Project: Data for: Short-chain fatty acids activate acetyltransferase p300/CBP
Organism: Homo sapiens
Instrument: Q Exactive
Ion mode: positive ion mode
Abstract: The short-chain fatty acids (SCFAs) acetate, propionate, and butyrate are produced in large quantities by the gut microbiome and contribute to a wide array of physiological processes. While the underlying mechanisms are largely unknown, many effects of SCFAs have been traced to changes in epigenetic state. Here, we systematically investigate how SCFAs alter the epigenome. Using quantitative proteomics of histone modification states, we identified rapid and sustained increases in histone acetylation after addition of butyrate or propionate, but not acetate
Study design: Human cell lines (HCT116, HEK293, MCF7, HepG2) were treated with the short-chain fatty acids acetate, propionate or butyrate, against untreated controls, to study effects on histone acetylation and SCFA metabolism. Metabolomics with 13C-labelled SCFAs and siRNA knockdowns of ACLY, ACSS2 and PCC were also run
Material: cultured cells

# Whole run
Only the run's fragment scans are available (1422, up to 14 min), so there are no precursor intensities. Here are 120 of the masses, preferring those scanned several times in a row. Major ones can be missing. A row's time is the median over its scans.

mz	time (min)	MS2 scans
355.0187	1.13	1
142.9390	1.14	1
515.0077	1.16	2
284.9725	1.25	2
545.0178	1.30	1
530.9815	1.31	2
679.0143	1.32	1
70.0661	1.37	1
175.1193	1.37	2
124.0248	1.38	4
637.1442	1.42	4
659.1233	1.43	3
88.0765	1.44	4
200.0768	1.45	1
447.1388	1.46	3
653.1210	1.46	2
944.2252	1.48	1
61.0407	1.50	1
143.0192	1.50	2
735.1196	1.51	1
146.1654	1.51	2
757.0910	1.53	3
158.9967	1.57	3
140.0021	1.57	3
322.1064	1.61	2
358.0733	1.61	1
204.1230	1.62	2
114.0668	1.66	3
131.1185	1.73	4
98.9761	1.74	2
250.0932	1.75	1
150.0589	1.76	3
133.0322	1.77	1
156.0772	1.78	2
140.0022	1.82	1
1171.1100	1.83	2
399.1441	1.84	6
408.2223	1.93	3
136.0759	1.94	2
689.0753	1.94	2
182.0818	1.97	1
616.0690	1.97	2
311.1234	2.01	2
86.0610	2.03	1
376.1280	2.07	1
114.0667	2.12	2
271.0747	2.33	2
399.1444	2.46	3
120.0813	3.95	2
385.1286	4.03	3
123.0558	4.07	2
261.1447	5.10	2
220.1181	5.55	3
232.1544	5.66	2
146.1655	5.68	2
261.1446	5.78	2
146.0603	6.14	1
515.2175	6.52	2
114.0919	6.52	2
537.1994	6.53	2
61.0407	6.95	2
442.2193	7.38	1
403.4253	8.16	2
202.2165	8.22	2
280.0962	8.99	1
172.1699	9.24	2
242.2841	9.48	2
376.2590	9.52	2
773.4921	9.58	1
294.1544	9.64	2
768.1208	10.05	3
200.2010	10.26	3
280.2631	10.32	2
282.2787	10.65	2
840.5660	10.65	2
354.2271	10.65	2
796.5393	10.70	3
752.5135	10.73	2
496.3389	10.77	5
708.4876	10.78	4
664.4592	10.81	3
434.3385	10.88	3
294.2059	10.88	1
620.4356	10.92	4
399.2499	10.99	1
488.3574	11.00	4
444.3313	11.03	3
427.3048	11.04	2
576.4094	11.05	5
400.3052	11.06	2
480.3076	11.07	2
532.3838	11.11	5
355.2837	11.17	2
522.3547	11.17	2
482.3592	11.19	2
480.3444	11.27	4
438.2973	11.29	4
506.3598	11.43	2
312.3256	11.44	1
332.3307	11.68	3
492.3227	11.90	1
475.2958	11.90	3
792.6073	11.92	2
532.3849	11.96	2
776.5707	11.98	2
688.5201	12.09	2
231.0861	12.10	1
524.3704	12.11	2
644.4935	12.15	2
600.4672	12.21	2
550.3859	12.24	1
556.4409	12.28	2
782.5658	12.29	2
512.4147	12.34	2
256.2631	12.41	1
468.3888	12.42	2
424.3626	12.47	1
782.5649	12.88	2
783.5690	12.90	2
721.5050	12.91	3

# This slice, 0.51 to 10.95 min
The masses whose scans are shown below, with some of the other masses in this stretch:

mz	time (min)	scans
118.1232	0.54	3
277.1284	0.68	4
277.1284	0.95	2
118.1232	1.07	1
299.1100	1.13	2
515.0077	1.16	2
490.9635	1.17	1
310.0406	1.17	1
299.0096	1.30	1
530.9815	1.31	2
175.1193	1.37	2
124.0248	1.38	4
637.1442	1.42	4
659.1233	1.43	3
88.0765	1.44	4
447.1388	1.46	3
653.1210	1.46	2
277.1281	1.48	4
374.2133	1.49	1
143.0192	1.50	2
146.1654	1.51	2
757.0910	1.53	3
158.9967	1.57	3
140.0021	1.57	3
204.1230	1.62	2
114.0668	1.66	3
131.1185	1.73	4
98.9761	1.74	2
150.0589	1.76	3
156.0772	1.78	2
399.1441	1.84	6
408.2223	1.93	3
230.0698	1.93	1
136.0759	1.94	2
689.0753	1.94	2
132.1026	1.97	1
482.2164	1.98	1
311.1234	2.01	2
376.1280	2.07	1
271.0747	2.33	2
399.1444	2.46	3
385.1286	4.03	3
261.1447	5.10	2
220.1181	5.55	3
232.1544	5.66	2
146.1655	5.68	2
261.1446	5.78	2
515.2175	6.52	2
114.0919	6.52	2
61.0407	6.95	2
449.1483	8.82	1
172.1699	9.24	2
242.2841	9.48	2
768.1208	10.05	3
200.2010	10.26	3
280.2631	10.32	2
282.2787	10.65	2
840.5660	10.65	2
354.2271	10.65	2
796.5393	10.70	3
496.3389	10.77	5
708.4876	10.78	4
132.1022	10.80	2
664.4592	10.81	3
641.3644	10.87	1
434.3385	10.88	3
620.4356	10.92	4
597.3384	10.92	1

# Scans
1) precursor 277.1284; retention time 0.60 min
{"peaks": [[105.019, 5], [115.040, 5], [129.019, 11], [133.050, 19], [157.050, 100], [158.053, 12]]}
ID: [M+H]+ of Triethyl citrate (C12H20O7); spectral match. CCOC(=O)CC(O)(CC(=O)OCC)C(=O)OCC.
Peak formulas, by exact mass:
105.019: C3H5O4+
115.040: C5H7O3+
129.019: C5H5O4+
133.050: C5H9O4+
157.050: C7H9O4+

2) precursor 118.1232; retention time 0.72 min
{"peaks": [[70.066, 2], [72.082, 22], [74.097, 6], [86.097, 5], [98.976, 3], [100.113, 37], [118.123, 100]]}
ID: C6H15NO, seen as [M+H]+; assigned to N,N-Diethylethanolamine, CCN(CC)CCO. Estimated probability 0.98. Likely class: Organonitrogen compounds.
Peak formulas, by exact mass:
70.066: C4H8N+
72.082: C4H10N+ (loss of C2H6O)
74.097: C4H12N+ (loss of C2H4O)
86.097: C5H12N+ (loss of CH4O)
100.113: C6H14N+ (loss of H2O)
118.123: precursor
Ranked candidates for C6H15NO [M+H]+:
N,N-Diethylethanolamine, CCN(CC)CCO (0.98)
not listed (0.02)

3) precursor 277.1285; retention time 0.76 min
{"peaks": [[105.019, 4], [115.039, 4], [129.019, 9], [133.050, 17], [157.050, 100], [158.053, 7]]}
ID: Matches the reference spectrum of Triethyl citrate. Formula C12H20O7, ion [M+H]+, structure CCOC(=O)C(O)(CC(=O)OCC)CC(=O)OCC.
Peak formulas, by exact mass:
105.019: C3H5O4+
115.039: C5H7O3+
129.019: C5H5O4+
133.050: C5H9O4+
157.050: C7H9O4+

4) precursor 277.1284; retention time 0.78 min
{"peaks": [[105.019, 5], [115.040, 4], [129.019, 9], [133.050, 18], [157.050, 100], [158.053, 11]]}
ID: C12H20O7, seen as [M+H]+. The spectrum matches Triethyl citrate, CCOC(=O)CC(O)(CC(=O)OCC)C(=O)OCC (MSI level 2).
Peak formulas, by exact mass:
105.019: C3H5O4+
115.040: C5H7O3+
129.019: C5H5O4+
133.050: C5H9O4+
157.050: C7H9O4+

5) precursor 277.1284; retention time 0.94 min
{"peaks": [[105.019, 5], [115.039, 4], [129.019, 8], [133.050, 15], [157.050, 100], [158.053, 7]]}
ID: Putatively Triethyl citrate (C12H20O7, [M+H]+): OC(CC(=O)OCC)(CC(=O)OCC)C(=O)OCC. Class: Organic acids and derivatives / Carboxylic acids and derivatives.
Peak formulas, by exact mass:
105.019: C3H5O4+
115.039: C5H7O3+
129.019: C5H5O4+
133.050: C5H9O4+
157.050: C7H9O4+

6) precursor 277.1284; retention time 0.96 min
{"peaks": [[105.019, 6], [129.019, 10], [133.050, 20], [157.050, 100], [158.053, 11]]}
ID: [M+H]+ of Triethyl citrate (C12H20O7); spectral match. CCOC(=O)CC(O)(CC(=O)OCC)C(=O)OCC. Compound class: Organic acids and derivatives / Carboxylic acids and derivatives.
Peak formulas, by exact mass:
105.019: C3H5O4+
129.019: C5H5O4+
133.050: C5H9O4+
157.050: C7H9O4+

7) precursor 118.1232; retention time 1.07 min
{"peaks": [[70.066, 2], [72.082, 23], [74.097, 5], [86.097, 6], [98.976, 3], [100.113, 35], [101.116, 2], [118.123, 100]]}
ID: C6H15NO, seen as [M+H]+; assigned to N,N-Diethylethanolamine, CCN(CC)CCO. Estimated probability 0.97.
Peak formulas, by exact mass:
70.066: C4H8N+
72.082: C4H10N+ (loss of C2H6O)
74.097: C4H12N+ (loss of C2H4O)
86.097: C5H12N+ (loss of CH4O)
100.113: C6H14N+ (loss of H2O)
118.123: precursor
Ranked candidates for C6H15NO [M+H]+:
N,N-Diethylethanolamine, CCN(CC)CCO (0.97)
not listed (0.03)

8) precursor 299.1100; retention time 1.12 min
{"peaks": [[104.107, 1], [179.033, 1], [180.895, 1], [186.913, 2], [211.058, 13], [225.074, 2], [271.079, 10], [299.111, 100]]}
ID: Triethyl citrate, CCOC(=O)CC(O)(CC(=O)OCC)C(=O)OCC or a close isomer (C12H20O7, [M+Na]+). Estimated probability 0.95. Likely class: Carboxylic acids and derivatives.
Peak formulas, by exact mass:
179.033: C7H8NaO4+
211.058: C8H12NaO5+ (loss of C4H8O2)
225.074: C9H14NaO5+ (loss of C3H6O2)
271.079: C10H16NaO7+ (loss of C2H4)
299.111: precursor
Ranked candidates for C12H20O7 [M+Na]+:
Triethyl citrate, CCOC(=O)CC(O)(CC(=O)OCC)C(=O)OCC (0.46)
not listed (0.54)

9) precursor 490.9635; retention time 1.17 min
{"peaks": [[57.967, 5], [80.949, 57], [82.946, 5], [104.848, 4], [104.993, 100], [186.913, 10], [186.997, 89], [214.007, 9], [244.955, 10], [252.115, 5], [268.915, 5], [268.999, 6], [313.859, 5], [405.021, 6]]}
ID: Probably not a sample metabolite as such: salt cluster ion, C10H15O10ClNa7+. Estimated probability 0.83.

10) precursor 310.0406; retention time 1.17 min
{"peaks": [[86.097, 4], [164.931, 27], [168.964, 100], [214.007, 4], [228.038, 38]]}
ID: Ranked ion formulas (unconfirmed): C13H13ClN3O2S+ 0.43.

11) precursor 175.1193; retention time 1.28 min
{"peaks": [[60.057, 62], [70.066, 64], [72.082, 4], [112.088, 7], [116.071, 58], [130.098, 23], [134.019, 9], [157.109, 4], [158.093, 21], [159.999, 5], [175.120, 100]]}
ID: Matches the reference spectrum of Arginine. Formula C6H14N4O2, ion [M+H]+, structure N=C(N)NCCCC(N)C(=O)O.
Peak formulas, by exact mass:
70.066: C4H8N+
72.082: C4H10N+
112.088: C5H10N3+ (loss of CH5NO2)
116.071: C5H10NO2+ from *CCCC(N)C(=O)O
130.098: C5H12N3O+ (loss of CH3NO)
157.109: C6H13N4O+ (loss of H2O)
158.093: C6H12N3O2+ (loss of NH3)
175.120: precursor

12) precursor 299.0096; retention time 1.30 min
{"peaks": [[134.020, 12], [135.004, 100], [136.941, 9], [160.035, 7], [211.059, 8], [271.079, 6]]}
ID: Ranked ion formulas (unconfirmed): C7H12N2O7PS+ 0.34.

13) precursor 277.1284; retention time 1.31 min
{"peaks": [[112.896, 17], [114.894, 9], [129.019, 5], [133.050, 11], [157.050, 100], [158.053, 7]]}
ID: C12H20O7, seen as [M+H]+. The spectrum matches Triethyl citrate, CCOC(=O)CC(O)(CC(=O)OCC)C(=O)OCC (MSI level 2).
Peak formulas, by exact mass:
129.019: C5H5O4+
133.050: C5H9O4+
157.050: C7H9O4+

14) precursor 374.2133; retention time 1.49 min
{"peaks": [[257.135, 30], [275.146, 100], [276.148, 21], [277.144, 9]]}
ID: Ranked ion formulas (unconfirmed): C25H28NO2+ 0.10.

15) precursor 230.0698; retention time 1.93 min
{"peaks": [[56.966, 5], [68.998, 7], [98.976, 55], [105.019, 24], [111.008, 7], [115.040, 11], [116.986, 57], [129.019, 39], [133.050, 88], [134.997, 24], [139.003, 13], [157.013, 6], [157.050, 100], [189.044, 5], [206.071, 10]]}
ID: Not annotated.

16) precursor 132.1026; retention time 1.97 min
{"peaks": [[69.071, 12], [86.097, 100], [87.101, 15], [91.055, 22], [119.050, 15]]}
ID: Likely formula C6H13NO2 ([M+H]+, ion C6H14NO2+). A better scan would help confirm this. Estimated probability 0.80.
Peak formulas, by exact mass:
69.071: C5H9+ (loss of CH5NO2)
86.097: C5H12N+ (loss of CH2O2)
Ranked candidates for C6H13NO2 [M+H]+:
Leucine, CC(C)CC(N)C(=O)O (0.42)
Isoleucine, CCC(C)C(N)C(=O)O (0.08)
not listed (0.50)

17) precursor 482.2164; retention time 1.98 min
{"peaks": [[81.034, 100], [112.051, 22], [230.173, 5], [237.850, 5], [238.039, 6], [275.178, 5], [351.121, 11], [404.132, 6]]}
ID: By mass alone: 112.051 C4H6N3O+, 81.034 C5H5O+.

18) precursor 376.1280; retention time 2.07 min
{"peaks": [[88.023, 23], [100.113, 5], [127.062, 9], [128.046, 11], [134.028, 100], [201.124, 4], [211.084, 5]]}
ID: [M+H]+ of C13H21N5O6S, probably NC(=O)c1ncn(C2OC(CSCCC(N)C(=O)O)C(O)C2O)c1N. Estimated probability 0.76. Likely class: 5'-deoxyribonucleosides.
Peak formulas, by exact mass:
88.023: C3H6NS+
100.113: C6H14N+
127.062: C4H7N4O+ from *n1cnc(C(N)=O)c1N
128.046: C4H6N3O2+
134.028: C4H8NO2S+ from *SCCC(N)C(=O)O
201.124: C9H17N2O3+
211.084: C8H11N4O3+
Ranked candidates for C13H21N5O6S [M+H]+:
NC(=O)c1ncn(C2OC(CSCCC(N)C(=O)O)C(O)C2O)c1N (0.76)
not listed (0.24)

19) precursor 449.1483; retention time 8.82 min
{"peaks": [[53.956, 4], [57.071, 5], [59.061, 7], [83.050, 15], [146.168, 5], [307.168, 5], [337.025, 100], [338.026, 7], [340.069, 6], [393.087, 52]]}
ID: Losses from the precursor: C4H8 to 393.087. By mass alone: 83.050 C5H7O+, 59.061 C2H7N2+, 57.071 C4H9+. Ranked ion formulas (unconfirmed): C21H26N2O7P+ 0.14.

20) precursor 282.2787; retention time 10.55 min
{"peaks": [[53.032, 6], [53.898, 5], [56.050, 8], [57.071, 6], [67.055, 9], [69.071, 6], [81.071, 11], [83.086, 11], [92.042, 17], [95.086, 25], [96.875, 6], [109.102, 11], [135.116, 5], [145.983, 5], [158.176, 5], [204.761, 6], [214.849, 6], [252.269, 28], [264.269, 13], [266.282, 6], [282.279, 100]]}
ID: Likely formula C18H35NO ([M+H]+, ion C18H36NO+). Estimated probability 0.77.
Peak formulas, by exact mass:
56.050: C3H6N+
57.071: C4H9+
67.055: C5H7+
69.071: C5H9+
81.071: C6H9+
83.086: C6H11+
95.086: C7H11+
109.102: C8H13+
252.269: C17H34N+ (loss of CH2O)
264.269: C18H34N+ (loss of H2O)
282.279: precursor

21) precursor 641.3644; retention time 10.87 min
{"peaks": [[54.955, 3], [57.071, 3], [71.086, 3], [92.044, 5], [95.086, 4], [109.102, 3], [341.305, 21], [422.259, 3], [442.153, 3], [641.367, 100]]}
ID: Likely formula C32H58O10 ([M+K]+, ion C32H58KO10+). Another ion of the same compound would help confirm this. Estimated probability 0.85.
Peak formulas, by exact mass:
57.071: C4H9+
71.086: C5H11+
95.086: C7H11+
109.102: C8H13+
341.305: C21H41O3+
641.367: precursor

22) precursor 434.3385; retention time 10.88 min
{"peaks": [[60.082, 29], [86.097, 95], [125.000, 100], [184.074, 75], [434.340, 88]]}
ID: Likely formula C23H48NO4P ([M+H]+, ion C23H49NO4P+). Estimated probability 0.82. Likely class: Organonitrogen compounds.
Peak formulas, by exact mass:
60.082: C3H10N+
86.097: C5H12N+
125.000: C2H6O4P+
184.074: C5H15NO4P+
434.340: precursor

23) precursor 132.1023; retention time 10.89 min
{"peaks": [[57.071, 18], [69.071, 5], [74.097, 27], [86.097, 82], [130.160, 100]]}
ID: Ion formula C6H14NO2+; adduct and structure open. Estimated probability 1.00.
Peak formulas, by exact mass:
57.071: C4H9+ (loss of C2H5NO2)
69.071: C5H9+ (loss of CH5NO2)
74.097: C4H12N+ (loss of C2H2O2)
86.097: C5H12N+ (loss of CH2O2)

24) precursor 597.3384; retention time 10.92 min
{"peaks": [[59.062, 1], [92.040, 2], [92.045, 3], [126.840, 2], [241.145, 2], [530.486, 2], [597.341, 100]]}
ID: Tentative composition C30H54KO9+. Another ion of the same compound would help confirm this.

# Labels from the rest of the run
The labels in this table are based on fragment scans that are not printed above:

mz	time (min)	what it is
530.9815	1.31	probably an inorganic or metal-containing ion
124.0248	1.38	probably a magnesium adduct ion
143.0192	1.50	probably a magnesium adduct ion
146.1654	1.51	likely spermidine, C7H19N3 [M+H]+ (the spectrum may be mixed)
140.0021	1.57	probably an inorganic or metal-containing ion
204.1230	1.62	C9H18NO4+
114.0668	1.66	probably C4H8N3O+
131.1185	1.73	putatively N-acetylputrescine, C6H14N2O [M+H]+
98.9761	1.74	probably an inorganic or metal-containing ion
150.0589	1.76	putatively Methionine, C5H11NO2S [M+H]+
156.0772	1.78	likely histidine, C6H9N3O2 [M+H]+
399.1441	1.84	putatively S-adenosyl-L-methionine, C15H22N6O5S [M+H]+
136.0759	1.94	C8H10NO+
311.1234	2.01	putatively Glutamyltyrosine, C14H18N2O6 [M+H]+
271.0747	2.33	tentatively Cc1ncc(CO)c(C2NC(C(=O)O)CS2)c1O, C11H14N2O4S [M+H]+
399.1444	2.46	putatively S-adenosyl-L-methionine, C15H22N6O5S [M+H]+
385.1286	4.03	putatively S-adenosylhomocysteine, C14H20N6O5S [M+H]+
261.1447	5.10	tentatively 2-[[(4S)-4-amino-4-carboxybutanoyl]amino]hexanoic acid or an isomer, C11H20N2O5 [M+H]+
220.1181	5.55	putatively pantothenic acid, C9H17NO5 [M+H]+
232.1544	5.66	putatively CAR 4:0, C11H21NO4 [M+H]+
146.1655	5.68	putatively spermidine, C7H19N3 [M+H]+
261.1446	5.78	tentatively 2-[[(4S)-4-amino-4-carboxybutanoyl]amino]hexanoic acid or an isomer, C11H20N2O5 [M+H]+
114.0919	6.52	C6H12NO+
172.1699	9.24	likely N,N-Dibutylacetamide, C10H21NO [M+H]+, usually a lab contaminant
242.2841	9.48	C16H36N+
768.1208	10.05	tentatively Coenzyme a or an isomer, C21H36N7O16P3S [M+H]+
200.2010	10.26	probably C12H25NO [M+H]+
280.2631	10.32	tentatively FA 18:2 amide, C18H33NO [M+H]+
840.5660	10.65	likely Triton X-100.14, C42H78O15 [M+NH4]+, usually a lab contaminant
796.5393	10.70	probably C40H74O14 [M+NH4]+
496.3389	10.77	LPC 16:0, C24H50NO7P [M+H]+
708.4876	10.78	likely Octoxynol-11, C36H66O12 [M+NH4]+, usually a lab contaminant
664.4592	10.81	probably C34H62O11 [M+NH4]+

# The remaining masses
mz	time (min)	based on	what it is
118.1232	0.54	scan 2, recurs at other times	N,N-Diethylethanolamine, C6H15NO [M+H]+, usually a lab contaminant (perhaps background, or a peak's tail)
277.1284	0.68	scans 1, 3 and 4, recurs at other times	putatively Triethyl citrate, C12H20O7 [M+H]+, usually a lab contaminant (perhaps background, or a peak's tail)
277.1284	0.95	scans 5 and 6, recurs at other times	putatively Triethyl citrate, C12H20O7 [M+H]+, usually a lab contaminant (perhaps background, or a peak's tail)
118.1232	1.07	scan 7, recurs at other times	N,N-Diethylethanolamine, C6H15NO [M+H]+, usually a lab contaminant (perhaps background, or a peak's tail)
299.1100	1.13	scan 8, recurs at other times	Triethyl citrate or an isomer, C12H20O7 [M+Na]+, usually a lab contaminant (perhaps background, or a peak's tail)
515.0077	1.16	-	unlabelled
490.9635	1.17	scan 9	probably a salt cluster ion
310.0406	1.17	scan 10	unlabelled
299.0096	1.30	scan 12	unlabelled
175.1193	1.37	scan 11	putatively Arginine, C6H14N4O2 [M+H]+
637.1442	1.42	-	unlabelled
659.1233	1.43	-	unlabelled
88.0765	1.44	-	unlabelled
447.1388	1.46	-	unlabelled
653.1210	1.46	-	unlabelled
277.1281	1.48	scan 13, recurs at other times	putatively Triethyl citrate, C12H20O7 [M+H]+, usually a lab contaminant (perhaps background, or a peak's tail)
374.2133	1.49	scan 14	unlabelled
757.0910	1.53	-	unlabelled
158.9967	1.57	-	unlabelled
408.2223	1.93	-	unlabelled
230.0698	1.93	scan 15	unlabelled
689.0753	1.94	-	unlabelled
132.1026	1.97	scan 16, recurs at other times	probably C6H13NO2 [M+H]+ (perhaps background, or a peak's tail)
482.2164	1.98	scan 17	unlabelled
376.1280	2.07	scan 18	likely NC(=O)c1ncn(C2OC(CSCCC(N)C(=O)O)C(O)C2O)c1N, C13H21N5O6S [M+H]+
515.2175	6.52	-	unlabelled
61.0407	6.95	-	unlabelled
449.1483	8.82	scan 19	unlabelled
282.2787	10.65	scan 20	probably C18H35NO [M+H]+
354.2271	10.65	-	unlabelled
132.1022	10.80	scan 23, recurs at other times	C6H14NO2+ (perhaps background, or a peak's tail)
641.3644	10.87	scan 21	probably C32H58O10 [M+K]+
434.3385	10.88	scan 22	probably C23H48NO4P [M+H]+
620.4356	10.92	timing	probably [M+NH4]+ of the molecule that gives 641.3644 (C32H58O10)
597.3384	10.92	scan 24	tentatively C30H54KO9+

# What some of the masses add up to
- At 10.87 min, 2 masses probably come from one molecule, C32H58O10: 641.3644 [M+K]+ and 620.4356 [M+NH4]+.